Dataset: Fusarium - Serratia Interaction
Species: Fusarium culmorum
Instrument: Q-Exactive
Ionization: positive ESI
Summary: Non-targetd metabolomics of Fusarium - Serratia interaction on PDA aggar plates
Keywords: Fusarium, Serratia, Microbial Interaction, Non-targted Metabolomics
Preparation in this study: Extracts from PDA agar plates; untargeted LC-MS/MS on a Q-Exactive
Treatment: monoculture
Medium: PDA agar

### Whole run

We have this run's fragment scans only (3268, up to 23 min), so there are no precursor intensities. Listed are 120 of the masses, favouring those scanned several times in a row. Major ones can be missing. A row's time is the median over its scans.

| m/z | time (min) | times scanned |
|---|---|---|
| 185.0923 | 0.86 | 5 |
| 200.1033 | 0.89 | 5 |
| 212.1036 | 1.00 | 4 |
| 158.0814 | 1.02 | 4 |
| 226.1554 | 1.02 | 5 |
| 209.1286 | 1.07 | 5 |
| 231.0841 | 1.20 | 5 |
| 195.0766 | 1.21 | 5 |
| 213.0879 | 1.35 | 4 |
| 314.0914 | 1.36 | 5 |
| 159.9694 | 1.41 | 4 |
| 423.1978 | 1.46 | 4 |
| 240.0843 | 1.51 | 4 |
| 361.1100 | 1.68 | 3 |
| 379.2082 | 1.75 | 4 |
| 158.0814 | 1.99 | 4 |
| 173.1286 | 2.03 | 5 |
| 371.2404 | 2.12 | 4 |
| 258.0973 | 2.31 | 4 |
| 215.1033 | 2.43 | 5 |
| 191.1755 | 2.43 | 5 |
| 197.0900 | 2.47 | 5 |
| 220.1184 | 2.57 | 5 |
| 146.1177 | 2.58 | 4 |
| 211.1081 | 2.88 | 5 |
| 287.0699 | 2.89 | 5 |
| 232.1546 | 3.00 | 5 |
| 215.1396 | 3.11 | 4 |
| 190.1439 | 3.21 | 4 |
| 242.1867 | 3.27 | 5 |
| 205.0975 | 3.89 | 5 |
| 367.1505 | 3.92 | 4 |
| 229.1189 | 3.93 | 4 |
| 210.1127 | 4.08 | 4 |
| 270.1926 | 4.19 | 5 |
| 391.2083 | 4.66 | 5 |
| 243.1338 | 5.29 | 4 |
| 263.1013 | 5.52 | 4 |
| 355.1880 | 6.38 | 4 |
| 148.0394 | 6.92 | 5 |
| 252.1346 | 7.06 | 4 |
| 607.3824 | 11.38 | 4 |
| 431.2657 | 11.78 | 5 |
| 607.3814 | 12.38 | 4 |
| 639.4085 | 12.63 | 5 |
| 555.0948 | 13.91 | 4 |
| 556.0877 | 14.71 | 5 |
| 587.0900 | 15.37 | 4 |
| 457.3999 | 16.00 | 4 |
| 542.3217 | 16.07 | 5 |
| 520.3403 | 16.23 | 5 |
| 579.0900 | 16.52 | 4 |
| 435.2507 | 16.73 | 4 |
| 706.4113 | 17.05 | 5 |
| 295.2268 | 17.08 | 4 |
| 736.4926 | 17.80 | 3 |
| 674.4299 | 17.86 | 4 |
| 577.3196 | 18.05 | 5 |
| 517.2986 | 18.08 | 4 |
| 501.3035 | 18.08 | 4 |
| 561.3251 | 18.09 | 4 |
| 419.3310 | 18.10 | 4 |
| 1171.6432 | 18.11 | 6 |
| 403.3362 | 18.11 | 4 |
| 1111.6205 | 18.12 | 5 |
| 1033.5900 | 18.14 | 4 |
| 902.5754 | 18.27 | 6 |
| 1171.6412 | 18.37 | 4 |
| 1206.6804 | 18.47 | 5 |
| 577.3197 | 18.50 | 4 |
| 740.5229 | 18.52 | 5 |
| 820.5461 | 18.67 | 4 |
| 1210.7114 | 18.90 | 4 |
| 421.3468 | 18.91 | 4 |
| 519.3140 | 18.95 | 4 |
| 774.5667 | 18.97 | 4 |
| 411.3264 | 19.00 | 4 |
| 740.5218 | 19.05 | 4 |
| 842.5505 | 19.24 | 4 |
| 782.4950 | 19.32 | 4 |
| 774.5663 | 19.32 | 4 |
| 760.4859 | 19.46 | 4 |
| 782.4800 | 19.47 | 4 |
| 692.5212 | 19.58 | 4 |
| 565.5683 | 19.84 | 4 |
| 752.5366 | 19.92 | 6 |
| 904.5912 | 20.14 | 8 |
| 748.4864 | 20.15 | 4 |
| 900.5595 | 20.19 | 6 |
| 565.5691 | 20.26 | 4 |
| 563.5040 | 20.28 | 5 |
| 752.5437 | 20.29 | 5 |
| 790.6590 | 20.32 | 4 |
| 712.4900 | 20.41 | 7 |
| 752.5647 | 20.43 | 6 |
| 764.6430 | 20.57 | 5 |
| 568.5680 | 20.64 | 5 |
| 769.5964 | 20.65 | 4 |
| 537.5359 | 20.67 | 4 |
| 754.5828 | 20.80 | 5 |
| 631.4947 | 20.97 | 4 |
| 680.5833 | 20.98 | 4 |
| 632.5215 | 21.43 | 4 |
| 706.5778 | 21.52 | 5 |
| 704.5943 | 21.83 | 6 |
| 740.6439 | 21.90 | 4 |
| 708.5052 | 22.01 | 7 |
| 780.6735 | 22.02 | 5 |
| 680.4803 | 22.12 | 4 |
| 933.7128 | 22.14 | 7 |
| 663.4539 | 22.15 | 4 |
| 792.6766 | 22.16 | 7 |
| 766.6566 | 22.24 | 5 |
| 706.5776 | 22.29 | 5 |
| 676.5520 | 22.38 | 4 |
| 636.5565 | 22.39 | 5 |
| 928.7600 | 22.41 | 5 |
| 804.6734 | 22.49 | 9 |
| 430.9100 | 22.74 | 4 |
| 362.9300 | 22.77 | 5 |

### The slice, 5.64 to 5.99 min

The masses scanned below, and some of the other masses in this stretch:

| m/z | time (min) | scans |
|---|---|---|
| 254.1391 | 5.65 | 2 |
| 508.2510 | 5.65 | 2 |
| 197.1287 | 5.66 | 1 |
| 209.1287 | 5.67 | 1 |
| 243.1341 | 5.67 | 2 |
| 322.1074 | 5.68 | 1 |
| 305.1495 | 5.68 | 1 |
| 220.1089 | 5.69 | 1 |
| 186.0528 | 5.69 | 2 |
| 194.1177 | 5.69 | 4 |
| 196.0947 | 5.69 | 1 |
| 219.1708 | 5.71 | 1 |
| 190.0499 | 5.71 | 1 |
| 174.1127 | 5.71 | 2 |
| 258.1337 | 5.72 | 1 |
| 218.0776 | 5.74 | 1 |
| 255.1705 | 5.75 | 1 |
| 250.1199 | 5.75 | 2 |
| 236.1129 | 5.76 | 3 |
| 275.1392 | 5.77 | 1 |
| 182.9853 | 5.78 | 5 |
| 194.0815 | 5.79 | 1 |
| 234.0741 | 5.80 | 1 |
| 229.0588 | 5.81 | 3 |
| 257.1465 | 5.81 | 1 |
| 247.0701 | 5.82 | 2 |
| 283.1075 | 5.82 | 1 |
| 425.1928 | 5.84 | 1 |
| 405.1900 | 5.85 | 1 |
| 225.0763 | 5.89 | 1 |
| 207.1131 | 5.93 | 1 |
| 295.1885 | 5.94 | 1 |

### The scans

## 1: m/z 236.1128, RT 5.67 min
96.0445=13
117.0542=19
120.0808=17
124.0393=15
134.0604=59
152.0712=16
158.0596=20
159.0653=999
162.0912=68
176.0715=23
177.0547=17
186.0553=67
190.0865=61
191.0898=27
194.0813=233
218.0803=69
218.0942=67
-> [M+NH4]+ of C9H14O6, probably triacetin, CC(=O)OCC(COC(C)=O)OC(C)=O. Confidence 0.86.
Annotated peaks: 159.0653 = C7H11O4+
Ranked candidates for C9H14O6 [M+NH4]+: triacetin, CC(=O)OCC(COC(C)=O)OC(C)=O: 0.86; something else: 0.14

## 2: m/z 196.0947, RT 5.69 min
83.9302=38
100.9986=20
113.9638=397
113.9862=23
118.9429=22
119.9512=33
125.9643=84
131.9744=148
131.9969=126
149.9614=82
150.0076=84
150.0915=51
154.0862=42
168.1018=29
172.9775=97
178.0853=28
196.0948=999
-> The ion is C8H15NNaO3+. Another ion of the same compound would help confirm this.

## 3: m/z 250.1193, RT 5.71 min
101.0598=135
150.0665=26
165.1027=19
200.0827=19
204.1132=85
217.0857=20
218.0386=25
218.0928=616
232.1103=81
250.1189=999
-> [M+H]+ of C12H15N3O3; best candidate, uncertain: Oxibendazole, CCCOc1ccc2nc(NC(=O)OC)[nH]c2c1. Confidence 0.52.
Annotated peaks: 250.1189 = C12H16N3O3+ (precursor); 218.0928 = C11H12N3O2+; 204.1132 = C11H14N3O+; 150.0665 = C7H8N3O+; 101.0598 = C5H9O2+
Ranked candidates for C12H15N3O3 [M+H]+: Oxibendazole, CCCOc1ccc2nc(NC(=O)OC)[nH]c2c1: 0.52; COC(=O)CCCNc1ccc2[nH]c(=O)[nH]c2c1: 0.08; something else: 0.40

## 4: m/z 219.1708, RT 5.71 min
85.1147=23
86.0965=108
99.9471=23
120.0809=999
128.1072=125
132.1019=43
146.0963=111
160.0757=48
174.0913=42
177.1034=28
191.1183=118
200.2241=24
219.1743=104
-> Ion formula probably C10H23N2O3+. Confidence 0.60.
Annotated peaks: 132.1019 = C6H14NO2+; 128.1072 = C7H14NO+; 120.0809 = C8H10N+; 86.0965 = C5H12N+

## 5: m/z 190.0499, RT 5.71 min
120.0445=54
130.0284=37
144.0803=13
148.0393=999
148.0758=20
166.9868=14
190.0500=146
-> Tentatively 1-Acetylisatin, CC(=O)N1C(=O)C(=O)c2ccccc21 or a related isomer (C10H7NO3, [M+H]+). Confidence 0.65.
Annotated peaks: 190.0500 = C10H8NO3+ (precursor); 148.0393 = C8H6NO2+; 120.0445 = C7H6NO+
Ranked candidates for C10H7NO3 [M+H]+: 1-Acetylisatin, CC(=O)N1C(=O)C(=O)c2ccccc21: 0.39; (2-oxoindol-3-yl) acetate, CC(=O)OC1=c2ccccc2=NC1=O: 0.05; something else: 0.56

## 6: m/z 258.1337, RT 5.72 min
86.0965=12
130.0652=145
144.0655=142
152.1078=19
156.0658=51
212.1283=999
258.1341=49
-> Likely formula C12H19NO5 ([M+H]+, ion C12H20NO5+). Confidence 0.98. Likely class: Carboxylic acids and derivatives.
Annotated peaks: 258.1341 = C12H20NO5+ (precursor); 212.1283 = C11H18NO3+; 156.0658 = C7H10NO3+; 144.0655 = C6H10NO3+; 130.0652 = C9H8N+
Ranked candidates for C12H19NO5 [M+H]+: COC(=O)C1CC(=O)N(C(CC(C)C)C(=O)O)C1: 0.12; CCC(C)C(C(=O)O)N1CC(C(=O)OC)CC1=O: 0.06; something else: 0.82

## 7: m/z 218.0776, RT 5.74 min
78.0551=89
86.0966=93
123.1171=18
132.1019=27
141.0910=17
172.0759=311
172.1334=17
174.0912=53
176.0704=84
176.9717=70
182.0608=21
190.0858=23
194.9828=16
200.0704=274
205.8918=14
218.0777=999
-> Small ions: 141.0910 C8H13O2+, 78.0551 C2H8NO2+. No confident formula. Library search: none.

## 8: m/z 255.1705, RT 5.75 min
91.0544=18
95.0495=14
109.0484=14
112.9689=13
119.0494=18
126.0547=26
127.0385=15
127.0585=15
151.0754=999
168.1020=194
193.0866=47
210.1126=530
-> Likely formula C13H19NO3 ([M+NH4]+, ion C13H23N2O3+). Confidence 0.85.
Annotated peaks: 210.1126 = C11H16NO3+; 168.1020 = C9H14NO2+; 151.0754 = C9H11O2+
Ranked candidates for C13H19NO3 [M+NH4]+: CCCC(=O)NCCc1ccc(O)c(OC)c1 (in silico): 0.15; COc1cc(CCNC(=O)C(C)C)ccc1O (in silico): 0.06; something else: 0.79

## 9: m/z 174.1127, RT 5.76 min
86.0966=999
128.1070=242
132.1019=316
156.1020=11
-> Tentatively N-acetyl-l-leucine, CC(=O)NC(CC(C)C)C(=O)O or a related isomer (C8H15NO3, [M+H]+). Confidence 0.63. Likely class: Carboxylic acids and derivatives.
Annotated peaks: 132.1019 = C6H14NO2+; 128.1070 = C7H14NO+; 86.0966 = C5H12N+

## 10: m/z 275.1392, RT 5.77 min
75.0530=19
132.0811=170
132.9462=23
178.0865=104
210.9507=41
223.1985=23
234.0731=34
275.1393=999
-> Ion formula probably C15H19N2O3+. Confidence 0.68.
Annotated peaks: 275.1393 = C15H19N2O3+ (precursor); 178.0865 = C10H12NO2+; 132.0811 = C9H10N+
Ranked candidates for C15H18N2O3 [M+H]+: O=C(O)C1CCCN1C(=O)C1Cc2ccccc2CN1: 0.12; O=C(O)C1Cc2ccccc2CN1C(=O)C1CCCN1: 0.04; something else: 0.84

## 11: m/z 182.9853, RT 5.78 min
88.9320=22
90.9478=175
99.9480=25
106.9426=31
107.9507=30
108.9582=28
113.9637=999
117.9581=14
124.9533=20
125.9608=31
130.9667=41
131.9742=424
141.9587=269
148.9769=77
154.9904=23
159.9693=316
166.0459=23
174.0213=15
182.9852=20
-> Likely inorganic or metal-containing ion. Confidence 0.80.

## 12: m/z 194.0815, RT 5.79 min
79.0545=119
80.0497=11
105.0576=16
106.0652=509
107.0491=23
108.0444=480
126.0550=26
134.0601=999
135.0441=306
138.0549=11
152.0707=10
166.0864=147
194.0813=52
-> The ion is C10H12NO3+. Confidence 0.99.
Annotated peaks: 194.0813 = C10H12NO3+ (precursor); 166.0864 = C9H12NO2+; 135.0441 = C8H7O2+; 134.0601 = C8H8NO+; 108.0444 = C6H6NO+; 106.0652 = C7H8N+; 79.0545 = C6H7+

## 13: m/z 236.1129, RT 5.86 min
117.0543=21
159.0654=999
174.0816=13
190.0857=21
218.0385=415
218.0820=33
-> [M+NH4]+ of C9H14O6; best candidate, uncertain: triacetin, CC(=O)OCC(COC(C)=O)OC(C)=O. Confidence 0.60.
Annotated peaks: 159.0654 = C7H11O4+
Ranked candidates for C9H14O6 [M+NH4]+: triacetin, CC(=O)OCC(COC(C)=O)OC(C)=O: 0.60; something else: 0.40

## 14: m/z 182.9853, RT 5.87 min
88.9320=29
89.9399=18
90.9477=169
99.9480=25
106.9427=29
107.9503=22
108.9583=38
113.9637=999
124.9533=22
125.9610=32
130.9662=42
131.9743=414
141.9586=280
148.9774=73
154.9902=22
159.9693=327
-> Likely inorganic or metal-containing ion. Confidence 0.80.

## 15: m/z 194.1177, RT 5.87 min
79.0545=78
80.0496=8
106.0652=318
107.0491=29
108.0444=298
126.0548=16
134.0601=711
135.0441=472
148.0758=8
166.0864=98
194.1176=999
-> Likely formula C11H15NO2 ([M+H]+, ion C11H16NO2+). Confidence 1.00.
Annotated peaks: 194.1176 = C11H16NO2+ (precursor); 166.0864 = C9H12NO2+; 135.0441 = C8H7O2+; 134.0601 = C8H8NO+; 108.0444 = C6H6NO+; 107.0491 = C7H7O+; 106.0652 = C7H8N+; 79.0545 = C6H7+

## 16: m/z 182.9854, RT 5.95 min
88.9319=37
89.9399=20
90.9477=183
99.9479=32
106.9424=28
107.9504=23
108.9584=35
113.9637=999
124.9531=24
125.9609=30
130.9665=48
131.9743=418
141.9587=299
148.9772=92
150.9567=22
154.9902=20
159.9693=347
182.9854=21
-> Likely inorganic or metal-containing ion. Confidence 0.80.

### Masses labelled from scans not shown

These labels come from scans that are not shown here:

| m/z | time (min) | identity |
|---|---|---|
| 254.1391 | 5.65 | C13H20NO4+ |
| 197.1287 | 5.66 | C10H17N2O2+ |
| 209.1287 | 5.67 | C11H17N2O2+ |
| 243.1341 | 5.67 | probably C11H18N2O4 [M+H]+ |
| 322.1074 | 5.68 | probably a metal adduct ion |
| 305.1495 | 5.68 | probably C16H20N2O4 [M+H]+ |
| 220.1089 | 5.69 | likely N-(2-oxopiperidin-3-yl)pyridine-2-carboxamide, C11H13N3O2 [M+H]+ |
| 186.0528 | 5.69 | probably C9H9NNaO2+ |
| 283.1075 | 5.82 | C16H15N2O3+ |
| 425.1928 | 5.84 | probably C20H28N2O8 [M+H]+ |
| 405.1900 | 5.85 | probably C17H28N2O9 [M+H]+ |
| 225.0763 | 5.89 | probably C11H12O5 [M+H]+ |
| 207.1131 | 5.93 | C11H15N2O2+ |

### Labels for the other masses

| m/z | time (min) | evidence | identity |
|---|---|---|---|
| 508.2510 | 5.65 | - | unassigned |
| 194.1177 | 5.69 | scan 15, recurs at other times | probably C11H15NO2 [M+H]+ (perhaps background, or a peak's tail) |
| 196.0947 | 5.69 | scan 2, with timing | probably [M+Na]+ of the molecule that gives 174.1127 (tentatively N-acetyl-l-leucine or an isomer) |
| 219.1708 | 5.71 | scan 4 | tentatively C10H23N2O3+ |
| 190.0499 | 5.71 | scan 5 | tentatively 1-Acetylisatin or an isomer, C10H7NO3 [M+H]+ |
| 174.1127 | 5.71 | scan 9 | tentatively N-acetyl-l-leucine or an isomer, C8H15NO3 [M+H]+ |
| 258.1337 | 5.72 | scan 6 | probably C12H19NO5 [M+H]+ |
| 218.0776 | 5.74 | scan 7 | unassigned |
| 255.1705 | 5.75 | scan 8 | probably C13H19NO3 [M+NH4]+ |
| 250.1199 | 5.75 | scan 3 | tentatively Oxibendazole, C12H15N3O3 [M+H]+ |
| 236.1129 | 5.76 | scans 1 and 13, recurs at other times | likely triacetin, C9H14O6 [M+NH4]+ (perhaps background, or a peak's tail) |
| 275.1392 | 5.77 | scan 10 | tentatively C15H19N2O3+ |
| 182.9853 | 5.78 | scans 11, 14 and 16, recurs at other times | probably an inorganic or metal-containing ion (perhaps background, or a peak's tail) |
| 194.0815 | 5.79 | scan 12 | C10H12NO3+ |
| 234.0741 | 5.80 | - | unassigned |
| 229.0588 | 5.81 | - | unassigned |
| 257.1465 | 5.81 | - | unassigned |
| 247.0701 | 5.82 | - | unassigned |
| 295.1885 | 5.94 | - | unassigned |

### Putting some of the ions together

- At 5.71 min, 2 masses probably come from one molecule, tentatively N-acetyl-l-leucine or an isomer (C8H15NO3): 174.1127 [M+H]+ and 196.0947 [M+Na]+.